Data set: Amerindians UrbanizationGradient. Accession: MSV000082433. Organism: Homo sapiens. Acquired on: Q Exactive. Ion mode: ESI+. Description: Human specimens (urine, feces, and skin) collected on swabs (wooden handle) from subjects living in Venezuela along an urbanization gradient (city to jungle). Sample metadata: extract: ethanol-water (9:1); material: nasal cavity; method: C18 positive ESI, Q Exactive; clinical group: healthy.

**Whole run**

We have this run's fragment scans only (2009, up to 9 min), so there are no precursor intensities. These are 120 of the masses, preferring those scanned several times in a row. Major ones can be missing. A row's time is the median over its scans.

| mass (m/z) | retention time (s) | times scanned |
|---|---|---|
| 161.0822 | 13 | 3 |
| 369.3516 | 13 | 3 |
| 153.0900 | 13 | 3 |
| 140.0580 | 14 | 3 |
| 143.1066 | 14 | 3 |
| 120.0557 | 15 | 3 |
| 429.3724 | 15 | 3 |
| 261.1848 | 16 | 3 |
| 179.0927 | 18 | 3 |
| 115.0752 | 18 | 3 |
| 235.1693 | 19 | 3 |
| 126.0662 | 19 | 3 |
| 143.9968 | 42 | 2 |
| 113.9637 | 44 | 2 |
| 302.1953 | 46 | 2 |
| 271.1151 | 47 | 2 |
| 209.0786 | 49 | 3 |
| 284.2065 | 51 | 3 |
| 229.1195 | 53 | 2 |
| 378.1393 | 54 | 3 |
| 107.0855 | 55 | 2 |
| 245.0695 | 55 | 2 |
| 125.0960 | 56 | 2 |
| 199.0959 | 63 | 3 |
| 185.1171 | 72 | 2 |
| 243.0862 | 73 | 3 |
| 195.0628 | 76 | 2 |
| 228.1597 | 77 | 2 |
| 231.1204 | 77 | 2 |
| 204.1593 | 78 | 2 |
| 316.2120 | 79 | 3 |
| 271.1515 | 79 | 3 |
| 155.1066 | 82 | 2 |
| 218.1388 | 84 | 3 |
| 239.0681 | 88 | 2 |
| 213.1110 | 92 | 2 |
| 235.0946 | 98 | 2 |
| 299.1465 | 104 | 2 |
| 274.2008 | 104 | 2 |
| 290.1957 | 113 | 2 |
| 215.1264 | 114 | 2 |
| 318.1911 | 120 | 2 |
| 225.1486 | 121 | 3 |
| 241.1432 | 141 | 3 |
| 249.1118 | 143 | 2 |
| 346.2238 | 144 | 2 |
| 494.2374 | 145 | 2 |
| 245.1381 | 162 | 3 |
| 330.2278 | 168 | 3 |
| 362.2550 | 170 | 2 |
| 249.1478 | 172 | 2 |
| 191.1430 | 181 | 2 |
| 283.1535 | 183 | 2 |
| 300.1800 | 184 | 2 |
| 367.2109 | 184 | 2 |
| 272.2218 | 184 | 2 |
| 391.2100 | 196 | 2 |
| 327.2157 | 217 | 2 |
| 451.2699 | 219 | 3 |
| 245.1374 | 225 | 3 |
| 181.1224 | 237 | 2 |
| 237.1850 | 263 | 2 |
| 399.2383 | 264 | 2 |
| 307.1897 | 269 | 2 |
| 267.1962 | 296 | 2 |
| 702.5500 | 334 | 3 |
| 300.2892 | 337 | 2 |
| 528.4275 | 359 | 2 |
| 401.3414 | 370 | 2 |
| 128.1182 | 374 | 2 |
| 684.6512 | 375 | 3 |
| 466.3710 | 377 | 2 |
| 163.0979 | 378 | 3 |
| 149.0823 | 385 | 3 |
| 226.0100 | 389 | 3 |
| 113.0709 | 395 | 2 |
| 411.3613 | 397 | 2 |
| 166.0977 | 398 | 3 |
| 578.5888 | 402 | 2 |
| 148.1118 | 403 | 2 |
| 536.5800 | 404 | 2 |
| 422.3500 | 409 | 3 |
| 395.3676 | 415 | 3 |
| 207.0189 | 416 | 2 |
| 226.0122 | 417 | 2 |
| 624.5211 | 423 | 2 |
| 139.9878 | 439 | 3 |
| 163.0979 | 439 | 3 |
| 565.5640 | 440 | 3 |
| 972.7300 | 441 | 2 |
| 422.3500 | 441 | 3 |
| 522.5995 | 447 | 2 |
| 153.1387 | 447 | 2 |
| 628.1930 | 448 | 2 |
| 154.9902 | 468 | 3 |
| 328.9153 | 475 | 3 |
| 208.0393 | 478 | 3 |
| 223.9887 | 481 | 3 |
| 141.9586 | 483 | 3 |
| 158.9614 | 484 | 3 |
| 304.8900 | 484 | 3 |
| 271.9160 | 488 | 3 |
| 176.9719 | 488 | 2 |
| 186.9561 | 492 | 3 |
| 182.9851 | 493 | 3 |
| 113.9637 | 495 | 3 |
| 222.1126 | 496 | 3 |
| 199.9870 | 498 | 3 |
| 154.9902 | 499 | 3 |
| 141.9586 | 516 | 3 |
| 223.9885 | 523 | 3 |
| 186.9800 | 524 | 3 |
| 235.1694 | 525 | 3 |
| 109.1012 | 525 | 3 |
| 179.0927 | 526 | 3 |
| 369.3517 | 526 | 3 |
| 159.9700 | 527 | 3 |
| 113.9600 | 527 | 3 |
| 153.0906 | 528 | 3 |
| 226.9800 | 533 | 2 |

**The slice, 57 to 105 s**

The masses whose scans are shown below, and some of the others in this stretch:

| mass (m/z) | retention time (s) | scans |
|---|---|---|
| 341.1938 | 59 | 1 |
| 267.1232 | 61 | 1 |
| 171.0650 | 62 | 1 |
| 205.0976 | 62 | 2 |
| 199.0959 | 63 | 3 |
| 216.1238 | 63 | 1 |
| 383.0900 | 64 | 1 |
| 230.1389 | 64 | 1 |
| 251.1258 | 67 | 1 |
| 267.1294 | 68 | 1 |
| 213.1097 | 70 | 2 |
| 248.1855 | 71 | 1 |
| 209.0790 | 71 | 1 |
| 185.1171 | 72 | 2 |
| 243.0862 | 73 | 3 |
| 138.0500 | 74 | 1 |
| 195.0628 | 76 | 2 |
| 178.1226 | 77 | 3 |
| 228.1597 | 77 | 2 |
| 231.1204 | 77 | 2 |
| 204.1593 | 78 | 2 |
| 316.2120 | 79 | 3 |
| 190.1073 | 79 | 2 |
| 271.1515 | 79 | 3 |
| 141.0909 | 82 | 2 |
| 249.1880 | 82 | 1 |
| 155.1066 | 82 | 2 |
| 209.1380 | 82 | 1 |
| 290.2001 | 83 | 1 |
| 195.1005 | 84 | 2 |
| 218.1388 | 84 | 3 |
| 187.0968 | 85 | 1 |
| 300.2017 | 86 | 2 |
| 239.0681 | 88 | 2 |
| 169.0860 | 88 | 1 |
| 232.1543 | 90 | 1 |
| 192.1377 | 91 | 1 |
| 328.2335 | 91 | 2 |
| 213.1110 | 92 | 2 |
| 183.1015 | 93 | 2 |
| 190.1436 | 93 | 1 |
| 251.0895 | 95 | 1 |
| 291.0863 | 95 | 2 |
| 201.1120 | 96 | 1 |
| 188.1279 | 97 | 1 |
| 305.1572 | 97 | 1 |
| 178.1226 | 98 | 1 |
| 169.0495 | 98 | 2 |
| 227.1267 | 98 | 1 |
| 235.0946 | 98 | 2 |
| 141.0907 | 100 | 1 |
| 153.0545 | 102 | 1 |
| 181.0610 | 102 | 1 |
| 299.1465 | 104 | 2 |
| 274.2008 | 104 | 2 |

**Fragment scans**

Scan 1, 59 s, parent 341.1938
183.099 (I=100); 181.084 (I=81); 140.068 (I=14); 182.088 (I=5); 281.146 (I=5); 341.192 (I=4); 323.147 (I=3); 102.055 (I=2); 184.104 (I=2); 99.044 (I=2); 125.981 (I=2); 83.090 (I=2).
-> No confident match or formula.

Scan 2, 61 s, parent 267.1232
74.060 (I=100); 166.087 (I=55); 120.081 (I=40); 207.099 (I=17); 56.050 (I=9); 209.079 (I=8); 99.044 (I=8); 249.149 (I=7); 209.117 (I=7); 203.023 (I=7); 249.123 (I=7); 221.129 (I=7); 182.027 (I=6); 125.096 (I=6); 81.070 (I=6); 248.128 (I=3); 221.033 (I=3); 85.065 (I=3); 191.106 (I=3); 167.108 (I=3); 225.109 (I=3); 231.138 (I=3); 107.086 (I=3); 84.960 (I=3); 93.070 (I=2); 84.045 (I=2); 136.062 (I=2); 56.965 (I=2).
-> Small ions: 120.081 C8H10N+, 99.044 C5H7O2+, 81.070 C6H9+, 74.060 C3H8NO+, 56.050 C3H6N+. Often a marker: 120.081 (phenylalanine immonium); isomers are possible.

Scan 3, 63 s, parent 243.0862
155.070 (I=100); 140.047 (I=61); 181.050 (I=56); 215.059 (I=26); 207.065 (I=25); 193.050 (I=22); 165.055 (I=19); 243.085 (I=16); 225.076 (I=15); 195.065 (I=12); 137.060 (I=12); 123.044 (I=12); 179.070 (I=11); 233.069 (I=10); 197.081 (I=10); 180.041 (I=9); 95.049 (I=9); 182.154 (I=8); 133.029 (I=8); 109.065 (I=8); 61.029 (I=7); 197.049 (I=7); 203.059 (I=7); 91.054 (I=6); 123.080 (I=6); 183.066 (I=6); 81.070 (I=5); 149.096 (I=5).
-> C11H15O6+; most likely C11H14O6 as [M+H]+. No structure assigned. (p = 0.98).
Structure candidates for C11H14O6 [M+H]+, most likely first: 48% 2,3-dihydroxy-1-(4-hydroxy-3,5-dimethoxyphenyl)propan-1-one, COc1cc(C(=O)C(O)CO)cc(OC)c1O | 4% methyl 2-hydroxy-2-(4-hydroxy-3,5-dimethoxyphenyl)acetate, COC(=O)C(O)c1cc(OC)c(O)c(OC)c1 | 48% other
Peak formulas, by exact mass: 243.085 C11H15O6+ precursor | 225.076 C11H13O5+ loss of H2O | 207.065 C11H11O4+ loss of 2 H2O | 197.081 C10H13O4+ loss of CH2O2 | 195.065 C10H11O4+ loss of CH4O2 | 193.050 C10H9O4+ | 183.066 C9H11O4+ loss of C2H4O2 | 181.050 C9H9O4+ loss of C2H6O2 | 179.070 C10H11O3+ loss of CH2O2 + H2O | 165.055 C9H9O3+ loss of C2H6O3 | 155.070 C8H11O3+ loss of C3H4O3 | 140.047 C7H8O3+• | 137.060 C8H9O2+ | 133.029 C8H5O2+ | 123.044 C7H7O2+ | 109.065 C7H9O+ | 95.049 C6H7O+ | 91.054 C7H7+ | 81.070 C6H9+ | 61.029 C2H5O2+

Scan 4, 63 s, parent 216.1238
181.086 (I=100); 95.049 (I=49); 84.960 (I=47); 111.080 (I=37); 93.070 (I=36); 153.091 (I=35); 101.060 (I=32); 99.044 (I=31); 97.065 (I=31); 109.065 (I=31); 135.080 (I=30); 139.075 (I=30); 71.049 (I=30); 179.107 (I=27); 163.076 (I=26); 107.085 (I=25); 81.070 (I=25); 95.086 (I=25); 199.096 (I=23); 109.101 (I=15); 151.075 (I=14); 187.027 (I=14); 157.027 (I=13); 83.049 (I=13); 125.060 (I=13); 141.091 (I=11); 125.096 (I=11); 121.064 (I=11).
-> C10H18NO4+; most likely C10H14O4 as [M+NH4]+. No structure assigned. (p = 0.99).
Peak formulas, by exact mass: 199.096 C10H15O4+ loss of NH3 | 181.086 C10H13O3+ loss of H2O + NH3 | 163.076 C10H11O2+ loss of 2 H2O + NH3 | 153.091 C9H13O2+ loss of CH5NO2 | 151.075 C9H11O2+ | 141.091 C8H13O2+ loss of C2H5NO2 | 139.075 C8H11O2+ loss of C2H7NO2 | 135.080 C9H11O+ | 125.060 C7H9O2+ loss of C3H9NO2 | 121.064 C8H9O+ | 111.080 C7H11O+ | 109.101 C8H13+ | 109.065 C7H9O+ | 107.085 C8H11+ | 101.060 C5H9O2+ | 99.044 C5H7O2+ | 97.065 C6H9O+ | 95.086 C7H11+ | 95.049 C6H7O+ | 93.070 C7H9+ | 83.049 C5H7O+ | 81.070 C6H9+ | 71.049 C4H7O+

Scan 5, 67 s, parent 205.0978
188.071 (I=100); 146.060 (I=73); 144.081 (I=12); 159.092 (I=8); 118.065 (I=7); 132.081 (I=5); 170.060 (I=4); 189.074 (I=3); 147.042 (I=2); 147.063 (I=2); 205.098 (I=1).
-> [M+H]+, C11H12N2O2, NC(Cc1c[nH]c2ccccc12)C(=O)O, Tryptophan [level 2] Alternative with the same formula: O=C(O)CNCc1c[nH]c2ccccc12.
Peak formulas, by exact mass: 205.098 C11H13N2O2+ precursor | 188.071 C11H10NO2+ loss of NH3 | 170.060 C11H8NO+ loss of H2O + NH3 | 159.092 C10H11N2+ loss of CH2O2 | 146.060 C9H8NO+ loss of C2H5NO | 144.081 C10H10N+ loss of CH3NO2 | 132.081 C9H10N+ loss of C2H3NO2 | 118.065 C8H8N+ loss of C3H5NO2

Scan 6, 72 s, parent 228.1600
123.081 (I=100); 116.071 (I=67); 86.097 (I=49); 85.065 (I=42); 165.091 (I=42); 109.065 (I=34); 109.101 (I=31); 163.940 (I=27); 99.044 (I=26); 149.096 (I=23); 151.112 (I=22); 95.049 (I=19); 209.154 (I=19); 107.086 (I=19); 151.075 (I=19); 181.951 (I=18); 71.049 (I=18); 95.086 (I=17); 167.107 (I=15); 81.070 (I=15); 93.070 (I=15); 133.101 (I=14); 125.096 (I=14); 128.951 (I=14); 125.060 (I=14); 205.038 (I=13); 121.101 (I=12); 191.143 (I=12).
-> Ion formula C12H22NO3+; adduct and structure open. (p = 1.00).
Peak formulas, by exact mass: 167.107 C10H15O2+ loss of C2H7NO | 165.091 C10H13O2+ | 151.112 C10H15O+ loss of C2H7NO2 | 151.075 C9H11O2+ | 149.096 C10H13O+ | 125.060 C7H9O2+ | 109.101 C8H13+ | 109.065 C7H9O+ | 107.086 C8H11+ | 99.044 C5H7O2+ | 95.086 C7H11+ | 95.049 C6H7O+ | 93.070 C7H9+ | 85.065 C5H9O+ | 81.070 C6H9+ | 71.049 C4H7O+

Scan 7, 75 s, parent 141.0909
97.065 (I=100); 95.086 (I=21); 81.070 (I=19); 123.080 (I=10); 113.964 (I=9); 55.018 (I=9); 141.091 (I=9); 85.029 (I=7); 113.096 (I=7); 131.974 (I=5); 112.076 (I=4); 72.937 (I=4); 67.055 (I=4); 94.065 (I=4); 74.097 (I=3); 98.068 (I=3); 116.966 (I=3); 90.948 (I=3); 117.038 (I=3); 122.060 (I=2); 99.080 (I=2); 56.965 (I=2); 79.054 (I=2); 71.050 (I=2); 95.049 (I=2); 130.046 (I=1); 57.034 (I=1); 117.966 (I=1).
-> Ion formula C8H13O2+; adduct and structure open. (p = 1.00).
Peak formulas, by exact mass: 141.091 C8H13O2+ precursor | 113.096 C7H13O+ loss of CO | 97.065 C6H9O+ loss of C2H4O | 95.086 C7H11+ loss of CH2O2 | 85.029 C4H5O2+ loss of C4H8 | 81.070 C6H9+ loss of C2H4O2 | 55.018 C3H3O+ loss of C5H10O

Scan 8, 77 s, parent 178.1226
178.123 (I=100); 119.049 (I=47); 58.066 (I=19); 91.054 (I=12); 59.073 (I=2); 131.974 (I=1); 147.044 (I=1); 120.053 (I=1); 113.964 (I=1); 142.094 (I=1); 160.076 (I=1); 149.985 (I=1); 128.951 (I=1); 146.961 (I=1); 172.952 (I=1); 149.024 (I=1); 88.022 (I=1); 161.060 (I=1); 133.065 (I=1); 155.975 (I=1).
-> Ion formula C11H16NO+; adduct and structure open. (p = 1.00). Class: Benzene and substituted derivatives.
Structure candidates for C11H16NO [M]+, most likely first: 31% (3-formylphenyl)methyl-trimethylazanium, C[N+](C)(C)Cc1cccc(C=O)c1 | 27% (2-formylphenyl)methyl-trimethylazanium, C[N+](C)(C)Cc1ccccc1C=O | 16% trimethyl(phenacyl)azanium, C[N+](C)(C)CC(=O)c1ccccc1 | 4% (4-formylphenyl)methyl-trimethylazanium, C[N+](C)(C)Cc1ccc(C=O)cc1 | 22% other
Peak formulas, by exact mass: 178.123 C11H16NO+ precursor | 119.049 C8H7O+ loss of C3H9N | 91.054 C7H7+ loss of C4H9NO | 58.066 C3H8N+

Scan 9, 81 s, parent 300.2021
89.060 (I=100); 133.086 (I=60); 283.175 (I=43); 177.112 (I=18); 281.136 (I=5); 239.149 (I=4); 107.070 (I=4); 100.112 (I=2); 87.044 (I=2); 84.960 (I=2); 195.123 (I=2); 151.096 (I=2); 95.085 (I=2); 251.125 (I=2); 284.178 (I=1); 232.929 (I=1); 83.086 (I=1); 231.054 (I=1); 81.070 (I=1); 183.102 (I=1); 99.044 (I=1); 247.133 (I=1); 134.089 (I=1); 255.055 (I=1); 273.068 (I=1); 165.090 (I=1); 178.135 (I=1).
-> [M+NH4]+ of C12H26O7: Hexaethylene glycol, OCCOCCOCCOCCOCCOCCO. (p = 0.94). Class: Organooxygen compounds.
Structure candidates for C12H26O7 [M+NH4]+, most likely first: 94% Hexaethylene glycol, OCCOCCOCCOCCOCCOCCO | 6% other
Peak formulas, by exact mass: 283.175 C12H27O7+ loss of NH3 | 239.149 C10H23O6+ (*OCCOCCOCCOCCOCCO) | 89.060 C4H9O2+ (*CCOCCO)

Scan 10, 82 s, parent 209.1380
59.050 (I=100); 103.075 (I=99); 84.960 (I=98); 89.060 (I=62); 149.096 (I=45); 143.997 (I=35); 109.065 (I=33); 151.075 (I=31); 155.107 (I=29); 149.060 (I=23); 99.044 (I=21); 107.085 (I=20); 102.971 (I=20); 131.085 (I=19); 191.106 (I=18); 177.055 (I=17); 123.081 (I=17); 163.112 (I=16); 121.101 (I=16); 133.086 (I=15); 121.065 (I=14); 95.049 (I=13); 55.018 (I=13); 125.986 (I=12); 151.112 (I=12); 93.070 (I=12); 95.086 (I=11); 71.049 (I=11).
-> Tentatively COCCOCCOCCOCCO or a related isomer (C9H20O5, [M+H]+). (p = 0.52).
Structure candidates for C9H20O5 [M+H]+, most likely first: 42% COCCOCCOCCOCCO | 58% other
Peak formulas, by exact mass: 155.107 C9H15O2+ loss of 3 H2O | 121.065 C8H9O+ | 109.065 C7H9O+ | 107.085 C8H11+ | 103.075 C5H11O2+ | 99.044 C5H7O2+ | 95.086 C7H11+ | 95.049 C6H7O+ | 93.070 C7H9+ | 89.060 C4H9O2+ | 71.049 C4H7O+ | 59.050 C3H7O+ | 55.018 C3H3O+

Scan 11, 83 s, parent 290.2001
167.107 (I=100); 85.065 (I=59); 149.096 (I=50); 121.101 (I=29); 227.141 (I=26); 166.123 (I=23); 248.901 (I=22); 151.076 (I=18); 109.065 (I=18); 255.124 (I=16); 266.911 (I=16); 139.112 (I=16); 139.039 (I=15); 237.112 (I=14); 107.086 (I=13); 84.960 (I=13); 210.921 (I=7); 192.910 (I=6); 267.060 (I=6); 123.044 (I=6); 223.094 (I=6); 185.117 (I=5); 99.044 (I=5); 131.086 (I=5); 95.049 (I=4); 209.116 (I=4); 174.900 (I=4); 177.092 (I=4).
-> Small ions: 139.112 C9H15O+, 85.065 C5H9O+.

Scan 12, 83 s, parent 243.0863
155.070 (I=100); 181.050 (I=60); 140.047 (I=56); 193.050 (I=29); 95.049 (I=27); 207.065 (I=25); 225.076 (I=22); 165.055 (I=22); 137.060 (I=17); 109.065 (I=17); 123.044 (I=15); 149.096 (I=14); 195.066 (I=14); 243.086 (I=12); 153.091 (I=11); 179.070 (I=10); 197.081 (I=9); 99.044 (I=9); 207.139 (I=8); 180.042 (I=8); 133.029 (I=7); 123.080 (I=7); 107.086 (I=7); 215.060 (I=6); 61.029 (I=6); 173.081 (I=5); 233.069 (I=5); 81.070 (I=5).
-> C11H15O6+; most likely C11H14O6 as [M+H]+. No structure assigned. (p = 0.97).
Structure candidates for C11H14O6 [M+H]+, most likely first: 48% 2,3-dihydroxy-1-(4-hydroxy-3,5-dimethoxyphenyl)propan-1-one, COc1cc(C(=O)C(O)CO)cc(OC)c1O | 4% methyl 2-hydroxy-2-(4-hydroxy-3,5-dimethoxyphenyl)acetate, COC(=O)C(O)c1cc(OC)c(O)c(OC)c1 | 48% other
Peak formulas, by exact mass: 243.086 C11H15O6+ precursor | 225.076 C11H13O5+ loss of H2O | 207.065 C11H11O4+ loss of 2 H2O | 197.081 C10H13O4+ loss of CH2O2 | 195.066 C10H11O4+ loss of CH4O2 | 193.050 C10H9O4+ | 181.050 C9H9O4+ loss of C2H6O2 | 179.070 C10H11O3+ loss of CH2O2 + H2O | 173.081 C8H13O4+ loss of C3H2O2 | 165.055 C9H9O3+ loss of C2H6O3 | 155.070 C8H11O3+ loss of C3H4O3 | 153.091 C9H13O2+ loss of C2H2O4 | 140.047 C7H8O3+• | 137.060 C8H9O2+ | 133.029 C8H5O2+ | 123.044 C7H7O2+ | 109.065 C7H9O+ | 107.086 C8H11+ | 99.044 C5H7O2+ | 95.049 C6H7O+ | 81.070 C6H9+ | 61.029 C2H5O2+

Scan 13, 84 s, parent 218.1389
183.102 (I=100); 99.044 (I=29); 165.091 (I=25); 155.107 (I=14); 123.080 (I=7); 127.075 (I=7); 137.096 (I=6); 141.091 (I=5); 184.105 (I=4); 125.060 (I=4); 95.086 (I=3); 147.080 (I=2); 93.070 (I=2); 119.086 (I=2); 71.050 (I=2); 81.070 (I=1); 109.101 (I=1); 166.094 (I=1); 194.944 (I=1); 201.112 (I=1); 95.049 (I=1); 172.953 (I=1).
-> C10H20NO4+; most likely C10H16O4 as [M+NH4]+. No structure assigned. (p = 0.99).
Structure candidates for C10H16O4 [M+NH4]+, most likely first: 18% 6,9-dioxo-decanoic acid, CC(=O)CCC(=O)CCCCC(=O)O | 82% other
Peak formulas, by exact mass: 183.102 C10H15O3+ loss of H2O + NH3 | 165.091 C10H13O2+ loss of 2 H2O + NH3 | 155.107 C9H15O2+ loss of CH5NO2 | 141.091 C8H13O2+ loss of C2H7NO2 | 137.096 C9H13O+ | 127.075 C7H11O2+ loss of C3H9NO2 | 125.060 C7H9O2+ | 99.044 C5H7O2+

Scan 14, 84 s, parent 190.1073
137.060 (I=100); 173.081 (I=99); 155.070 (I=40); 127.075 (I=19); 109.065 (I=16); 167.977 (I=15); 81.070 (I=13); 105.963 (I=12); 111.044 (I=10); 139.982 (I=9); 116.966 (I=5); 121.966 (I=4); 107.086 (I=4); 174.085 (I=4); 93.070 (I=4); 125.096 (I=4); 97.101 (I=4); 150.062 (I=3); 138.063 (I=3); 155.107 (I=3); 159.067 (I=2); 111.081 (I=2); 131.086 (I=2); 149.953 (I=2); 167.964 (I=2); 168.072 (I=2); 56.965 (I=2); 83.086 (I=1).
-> Ion formula C8H16NO4+; adduct and structure open. (p = 1.00).
Peak formulas, by exact mass: 173.081 C8H13O4+ loss of NH3 | 155.070 C8H11O3+ loss of H2O + NH3 | 137.060 C8H9O2+ loss of 2 H2O + NH3 | 127.075 C7H11O2+ loss of CH5NO2 | 111.044 C6H7O2+ | 109.065 C7H9O+ | 81.070 C6H9+

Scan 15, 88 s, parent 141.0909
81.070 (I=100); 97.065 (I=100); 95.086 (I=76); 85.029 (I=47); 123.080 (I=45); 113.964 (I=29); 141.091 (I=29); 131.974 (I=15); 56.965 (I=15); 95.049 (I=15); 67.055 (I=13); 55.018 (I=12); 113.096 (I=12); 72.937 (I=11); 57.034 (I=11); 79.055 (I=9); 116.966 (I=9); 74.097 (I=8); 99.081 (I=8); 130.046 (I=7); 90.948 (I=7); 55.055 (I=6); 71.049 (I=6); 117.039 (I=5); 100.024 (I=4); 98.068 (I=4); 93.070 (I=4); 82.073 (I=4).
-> Ion formula C8H13O2+; adduct and structure open. (p = 1.00).
Peak formulas, by exact mass: 141.091 C8H13O2+ precursor | 113.096 C7H13O+ loss of CO | 99.081 C6H11O+ loss of C2H2O | 97.065 C6H9O+ loss of C2H4O | 95.086 C7H11+ loss of CH2O2 | 95.049 C6H7O+ loss of C2H6O | 93.070 C7H9+ loss of CH4O2 | 85.029 C4H5O2+ loss of C4H8 | 81.070 C6H9+ loss of C2H4O2 | 79.055 C6H7+ loss of C2H6O2 | 71.049 C4H7O+ loss of C4H6O | 67.055 C5H7+ loss of C3H6O2 | 57.034 C3H5O+ loss of C5H8O | 55.055 C4H7+ loss of C4H6O2 | 55.018 C3H3O+ loss of C5H10O

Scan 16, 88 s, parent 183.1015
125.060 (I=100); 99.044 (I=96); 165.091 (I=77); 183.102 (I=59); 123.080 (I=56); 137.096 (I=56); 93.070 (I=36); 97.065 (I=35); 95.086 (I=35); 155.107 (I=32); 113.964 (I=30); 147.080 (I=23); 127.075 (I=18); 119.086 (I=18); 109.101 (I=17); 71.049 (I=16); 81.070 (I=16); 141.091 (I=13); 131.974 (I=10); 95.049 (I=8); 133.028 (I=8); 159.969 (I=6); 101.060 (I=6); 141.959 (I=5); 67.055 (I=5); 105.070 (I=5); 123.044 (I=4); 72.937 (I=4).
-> Ion formula C10H15O3+; adduct and structure open. (p = 1.00).
Peak formulas, by exact mass: 183.102 C10H15O3+ precursor | 165.091 C10H13O2+ loss of H2O | 155.107 C9H15O2+ loss of CO | 147.080 C10H11O+ loss of 2 H2O | 141.091 C8H13O2+ loss of C2H2O | 137.096 C9H13O+ loss of CH2O2 | 127.075 C7H11O2+ loss of C3H4O | 125.060 C7H9O2+ loss of C3H6O | 123.044 C7H7O2+ loss of C3H8O | 119.086 C9H11+ loss of CH2O2 + H2O | 109.101 C8H13+ loss of C2H2O3 | 105.070 C8H9+ loss of C2H6O3 | 101.060 C5H9O2+ loss of C5H6O | 99.044 C5H7O2+ loss of C5H8O | 97.065 C6H9O+ loss of C4H6O2 | 95.086 C7H11+ loss of C3H4O3 | 95.049 C6H7O+ loss of C4H8O2 | 93.070 C7H9+ loss of C3H6O3 | 81.070 C6H9+ | 71.049 C4H7O+ | 67.055 C5H7+

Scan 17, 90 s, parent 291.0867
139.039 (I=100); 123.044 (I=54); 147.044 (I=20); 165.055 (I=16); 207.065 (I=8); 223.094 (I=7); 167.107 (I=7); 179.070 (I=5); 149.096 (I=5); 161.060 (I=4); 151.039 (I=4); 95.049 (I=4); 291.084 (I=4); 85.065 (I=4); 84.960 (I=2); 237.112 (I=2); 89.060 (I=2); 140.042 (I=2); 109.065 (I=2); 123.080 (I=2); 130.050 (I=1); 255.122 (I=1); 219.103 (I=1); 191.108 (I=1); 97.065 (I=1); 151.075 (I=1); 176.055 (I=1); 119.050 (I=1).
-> Level 2: epicatechin | C15H14O6 | [M+H]+ | Oc1cc(O)c2c(c1)OC(c1ccc(O)c(O)c1)C(O)C2 Ambiguous: 3`,4,4`,5,7-Pentahydroxyflavan (Oc1cc(O)c2c(c1)OC(c1ccc(O)c(O)c1)CC2O) fits too.
Peak formulas, by exact mass: 291.084 C15H15O6+ precursor | 207.065 C11H11O4+ loss of C4H4O2 | 179.070 C10H11O3+ | 165.055 C9H9O3+ | 161.060 C10H9O2+ | 151.039 C8H7O3+ | 147.044 C9H7O2+ | 139.039 C7H7O3+ | 123.044 C7H7O2+ | 119.050 C8H7O+ | 95.049 C6H7O+

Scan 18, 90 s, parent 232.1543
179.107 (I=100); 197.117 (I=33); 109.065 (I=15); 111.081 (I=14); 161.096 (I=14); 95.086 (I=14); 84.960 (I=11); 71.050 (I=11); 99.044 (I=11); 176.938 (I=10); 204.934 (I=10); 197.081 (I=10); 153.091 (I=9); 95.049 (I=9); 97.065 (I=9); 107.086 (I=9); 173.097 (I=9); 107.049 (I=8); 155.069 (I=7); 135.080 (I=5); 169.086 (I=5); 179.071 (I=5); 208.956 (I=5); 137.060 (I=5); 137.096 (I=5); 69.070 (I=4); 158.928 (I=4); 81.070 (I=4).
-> C11H22NO4+; most likely C11H18O4 as [M+NH4]+. No structure assigned. (p = 0.93).
Peak formulas, by exact mass: 197.117 C11H17O3+ loss of H2O + NH3 | 179.107 C11H15O2+ loss of 2 H2O + NH3 | 169.086 C9H13O3+ | 161.096 C11H13O+ | 155.069 C8H11O3+ | 153.091 C9H13O2+ | 137.096 C9H13O+ | 137.060 C8H9O2+ | 135.080 C9H11O+ | 111.081 C7H11O+ | 109.065 C7H9O+ | 107.086 C8H11+ | 107.049 C7H7O+ | 99.044 C5H7O2+ | 97.065 C6H9O+ | 95.086 C7H11+ | 95.049 C6H7O+ | 71.050 C4H7O+ | 69.070 C5H9+

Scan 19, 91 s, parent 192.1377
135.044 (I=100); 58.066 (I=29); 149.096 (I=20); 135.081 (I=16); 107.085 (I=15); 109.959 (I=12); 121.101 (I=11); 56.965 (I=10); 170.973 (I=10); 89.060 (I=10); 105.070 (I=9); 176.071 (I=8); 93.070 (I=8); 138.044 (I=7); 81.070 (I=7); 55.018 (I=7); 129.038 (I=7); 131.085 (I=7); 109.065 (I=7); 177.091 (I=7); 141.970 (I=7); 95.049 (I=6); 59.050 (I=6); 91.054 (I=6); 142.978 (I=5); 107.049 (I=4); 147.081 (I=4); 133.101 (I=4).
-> Ion formula probably C12H18NO+. Some main peaks are unassigned, so the spectrum may be mixed.

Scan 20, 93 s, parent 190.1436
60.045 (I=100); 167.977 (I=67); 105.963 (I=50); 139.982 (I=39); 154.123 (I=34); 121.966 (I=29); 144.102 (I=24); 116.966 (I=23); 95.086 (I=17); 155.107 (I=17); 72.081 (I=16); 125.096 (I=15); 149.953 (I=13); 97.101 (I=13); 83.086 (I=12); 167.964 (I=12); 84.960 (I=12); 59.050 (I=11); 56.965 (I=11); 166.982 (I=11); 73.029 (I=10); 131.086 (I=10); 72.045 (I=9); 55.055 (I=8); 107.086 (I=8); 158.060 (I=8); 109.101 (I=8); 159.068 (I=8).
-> C9H20NO3+; most likely C9H19NO3 as [M+H]+. No structure assigned.

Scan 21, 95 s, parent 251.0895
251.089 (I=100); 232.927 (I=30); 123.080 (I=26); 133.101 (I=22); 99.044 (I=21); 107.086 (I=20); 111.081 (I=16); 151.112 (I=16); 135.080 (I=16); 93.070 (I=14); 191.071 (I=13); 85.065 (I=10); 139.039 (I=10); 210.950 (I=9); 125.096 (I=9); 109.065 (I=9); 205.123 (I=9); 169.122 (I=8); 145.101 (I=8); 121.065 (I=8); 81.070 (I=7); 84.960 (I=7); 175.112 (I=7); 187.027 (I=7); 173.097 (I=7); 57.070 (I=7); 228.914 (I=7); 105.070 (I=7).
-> Ion formula C11H16NaO5+; adduct and structure open. Another ion of the same compound would help confirm this. (p = 0.91).
Peak formulas, by exact mass: 251.089 C11H16NaO5+ precursor | 191.071 C11H11O3+ | 139.039 C7H7O3+ | 135.080 C9H11O+ | 121.065 C8H9O+ | 111.081 C7H11O+ | 109.065 C7H9O+ | 107.086 C8H11+ | 105.070 C8H9+ | 99.044 C5H7O2+ | 93.070 C7H9+ | 85.065 C5H9O+ | 81.070 C6H9+ | 57.070 C4H9+

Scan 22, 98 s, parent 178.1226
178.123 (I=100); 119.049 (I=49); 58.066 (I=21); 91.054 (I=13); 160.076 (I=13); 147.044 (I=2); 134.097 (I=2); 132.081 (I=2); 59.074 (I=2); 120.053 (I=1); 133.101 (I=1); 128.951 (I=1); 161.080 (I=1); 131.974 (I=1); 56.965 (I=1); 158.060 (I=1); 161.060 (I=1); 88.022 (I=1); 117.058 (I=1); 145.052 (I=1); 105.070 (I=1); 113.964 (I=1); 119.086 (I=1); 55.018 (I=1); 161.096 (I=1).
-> Ion formula C11H16NO+; adduct and structure open. (p = 1.00).
Structure candidates for C11H16NO [M]+, most likely first: 30% (3-formylphenyl)methyl-trimethylazanium, C[N+](C)(C)Cc1cccc(C=O)c1 | 27% (2-formylphenyl)methyl-trimethylazanium, C[N+](C)(C)Cc1ccccc1C=O | 16% trimethyl(phenacyl)azanium, C[N+](C)(C)CC(=O)c1ccccc1 | 4% (4-formylphenyl)methyl-trimethylazanium, C[N+](C)(C)Cc1ccc(C=O)cc1 | 23% other
Peak formulas, by exact mass: 178.123 C11H16NO+ precursor | 134.097 C9H12N+ loss of C2H4O | 132.081 C9H10N+ loss of C2H6O | 119.049 C8H7O+ loss of C3H9N | 91.054 C7H7+ loss of C4H9NO | 58.066 C3H8N+

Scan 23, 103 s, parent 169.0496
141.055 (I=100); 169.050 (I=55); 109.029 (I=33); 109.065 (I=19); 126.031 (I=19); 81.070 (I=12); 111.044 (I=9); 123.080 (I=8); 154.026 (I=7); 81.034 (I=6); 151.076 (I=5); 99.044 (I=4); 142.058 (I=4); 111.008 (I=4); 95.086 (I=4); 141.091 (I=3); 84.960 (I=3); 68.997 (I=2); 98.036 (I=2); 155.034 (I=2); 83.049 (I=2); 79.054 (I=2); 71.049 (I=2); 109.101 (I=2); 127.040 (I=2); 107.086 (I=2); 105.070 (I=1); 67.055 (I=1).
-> C8H9O4+; most likely C8H8O4 as [M+H]+. No structure assigned. (p = 0.81).
Peak formulas, by exact mass: 169.050 C8H9O4+ precursor | 141.055 C7H9O3+ loss of CO | 126.031 C6H6O3+• | 111.044 C6H7O2+ loss of C2H2O2 | 109.029 C6H5O2+ loss of C2H4O2 | 99.044 C5H7O2+ loss of C3H2O2 | 81.070 C6H9+ loss of C2O4 | 81.034 C5H5O+ loss of C3H4O3

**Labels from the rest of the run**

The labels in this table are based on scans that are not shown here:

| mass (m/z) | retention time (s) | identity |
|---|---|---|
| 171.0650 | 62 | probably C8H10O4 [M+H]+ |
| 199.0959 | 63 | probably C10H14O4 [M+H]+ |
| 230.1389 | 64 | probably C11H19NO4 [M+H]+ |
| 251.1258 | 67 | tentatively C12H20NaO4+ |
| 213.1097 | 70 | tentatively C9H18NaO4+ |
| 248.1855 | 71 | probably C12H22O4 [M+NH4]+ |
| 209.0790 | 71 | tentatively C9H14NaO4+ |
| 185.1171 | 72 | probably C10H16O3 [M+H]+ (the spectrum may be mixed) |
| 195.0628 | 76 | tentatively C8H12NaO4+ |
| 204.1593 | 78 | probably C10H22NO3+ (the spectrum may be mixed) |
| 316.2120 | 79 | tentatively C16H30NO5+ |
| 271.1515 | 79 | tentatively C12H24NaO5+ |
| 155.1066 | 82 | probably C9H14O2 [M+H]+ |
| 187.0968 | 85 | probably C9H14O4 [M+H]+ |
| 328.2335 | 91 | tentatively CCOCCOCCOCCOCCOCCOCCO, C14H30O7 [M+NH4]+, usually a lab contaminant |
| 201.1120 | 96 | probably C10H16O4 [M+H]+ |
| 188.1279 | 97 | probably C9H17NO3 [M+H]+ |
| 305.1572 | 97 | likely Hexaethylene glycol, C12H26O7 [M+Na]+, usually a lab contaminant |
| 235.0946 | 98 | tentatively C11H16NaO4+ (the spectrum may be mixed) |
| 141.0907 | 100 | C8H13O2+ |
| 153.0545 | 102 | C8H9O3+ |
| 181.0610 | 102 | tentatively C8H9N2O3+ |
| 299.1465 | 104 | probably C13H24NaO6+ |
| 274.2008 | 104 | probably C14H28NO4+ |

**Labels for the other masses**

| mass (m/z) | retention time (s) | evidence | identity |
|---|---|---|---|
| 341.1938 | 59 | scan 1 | unknown |
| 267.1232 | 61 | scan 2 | unknown |
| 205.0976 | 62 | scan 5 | putatively Tryptophan or an isomer, C11H12N2O2 [M+H]+ |
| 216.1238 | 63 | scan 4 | probably C10H14O4 [M+NH4]+ |
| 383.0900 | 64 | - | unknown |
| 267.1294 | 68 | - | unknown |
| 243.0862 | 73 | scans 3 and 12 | probably C11H14O6 [M+H]+ |
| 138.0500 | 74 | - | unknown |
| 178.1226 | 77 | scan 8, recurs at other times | C11H16NO+ (perhaps background, or a peak's tail) |
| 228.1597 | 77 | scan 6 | C12H22NO3+ |
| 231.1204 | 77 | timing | probably [M+Na]+ of the molecule that gives 209.1380 (tentatively COCCOCCOCCOCCO or an isomer), usually a lab contaminant |
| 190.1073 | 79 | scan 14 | C8H16NO4+ |
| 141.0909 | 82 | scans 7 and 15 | C8H13O2+ |
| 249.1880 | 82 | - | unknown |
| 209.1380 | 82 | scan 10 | tentatively COCCOCCOCCOCCO or an isomer, C9H20O5 [M+H]+, usually a lab contaminant |
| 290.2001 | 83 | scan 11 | unknown |
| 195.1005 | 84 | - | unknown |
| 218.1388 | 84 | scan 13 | probably C10H16O4 [M+NH4]+ |
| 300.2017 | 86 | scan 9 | Hexaethylene glycol, C12H26O7 [M+NH4]+, usually a lab contaminant |
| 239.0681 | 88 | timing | probably [M+K]+ of the molecule that gives 218.1388 (C10H16O4) |
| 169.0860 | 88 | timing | probably [M+H-H2O]+ of the molecule that gives 187.0968 (C9H14O4) |
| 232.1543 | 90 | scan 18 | probably C11H18O4 [M+NH4]+ |
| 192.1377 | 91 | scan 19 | tentatively C12H18NO+ (the spectrum may be mixed) |
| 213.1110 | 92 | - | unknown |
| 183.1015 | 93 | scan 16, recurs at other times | C10H15O3+ (perhaps background, or a peak's tail) |
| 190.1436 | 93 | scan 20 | probably C9H19NO3 [M+H]+ |
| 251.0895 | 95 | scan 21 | probably C11H16NaO5+ |
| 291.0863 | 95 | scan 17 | putatively epicatechin or an isomer, C15H14O6 [M+H]+ |
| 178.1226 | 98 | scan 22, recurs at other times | C11H16NO+ (perhaps background, or a peak's tail) |
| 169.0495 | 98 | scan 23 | probably C8H8O4 [M+H]+ |
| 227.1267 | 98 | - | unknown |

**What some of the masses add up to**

- At 82 s, 2 masses probably come from one molecule, tentatively COCCOCCOCCOCCO or an isomer (C9H20O5), usually a lab contaminant: 209.1380 [M+H]+ and 231.1204 [M+Na]+.
- At 84 s, 2 masses probably come from one molecule, C10H16O4: 218.1388 [M+NH4]+ and 239.0681 [M+K]+.
- At 85 s, 2 masses probably come from one molecule, C9H14O4: 187.0968 [M+H]+ and 169.0860 [M+H-H2O]+.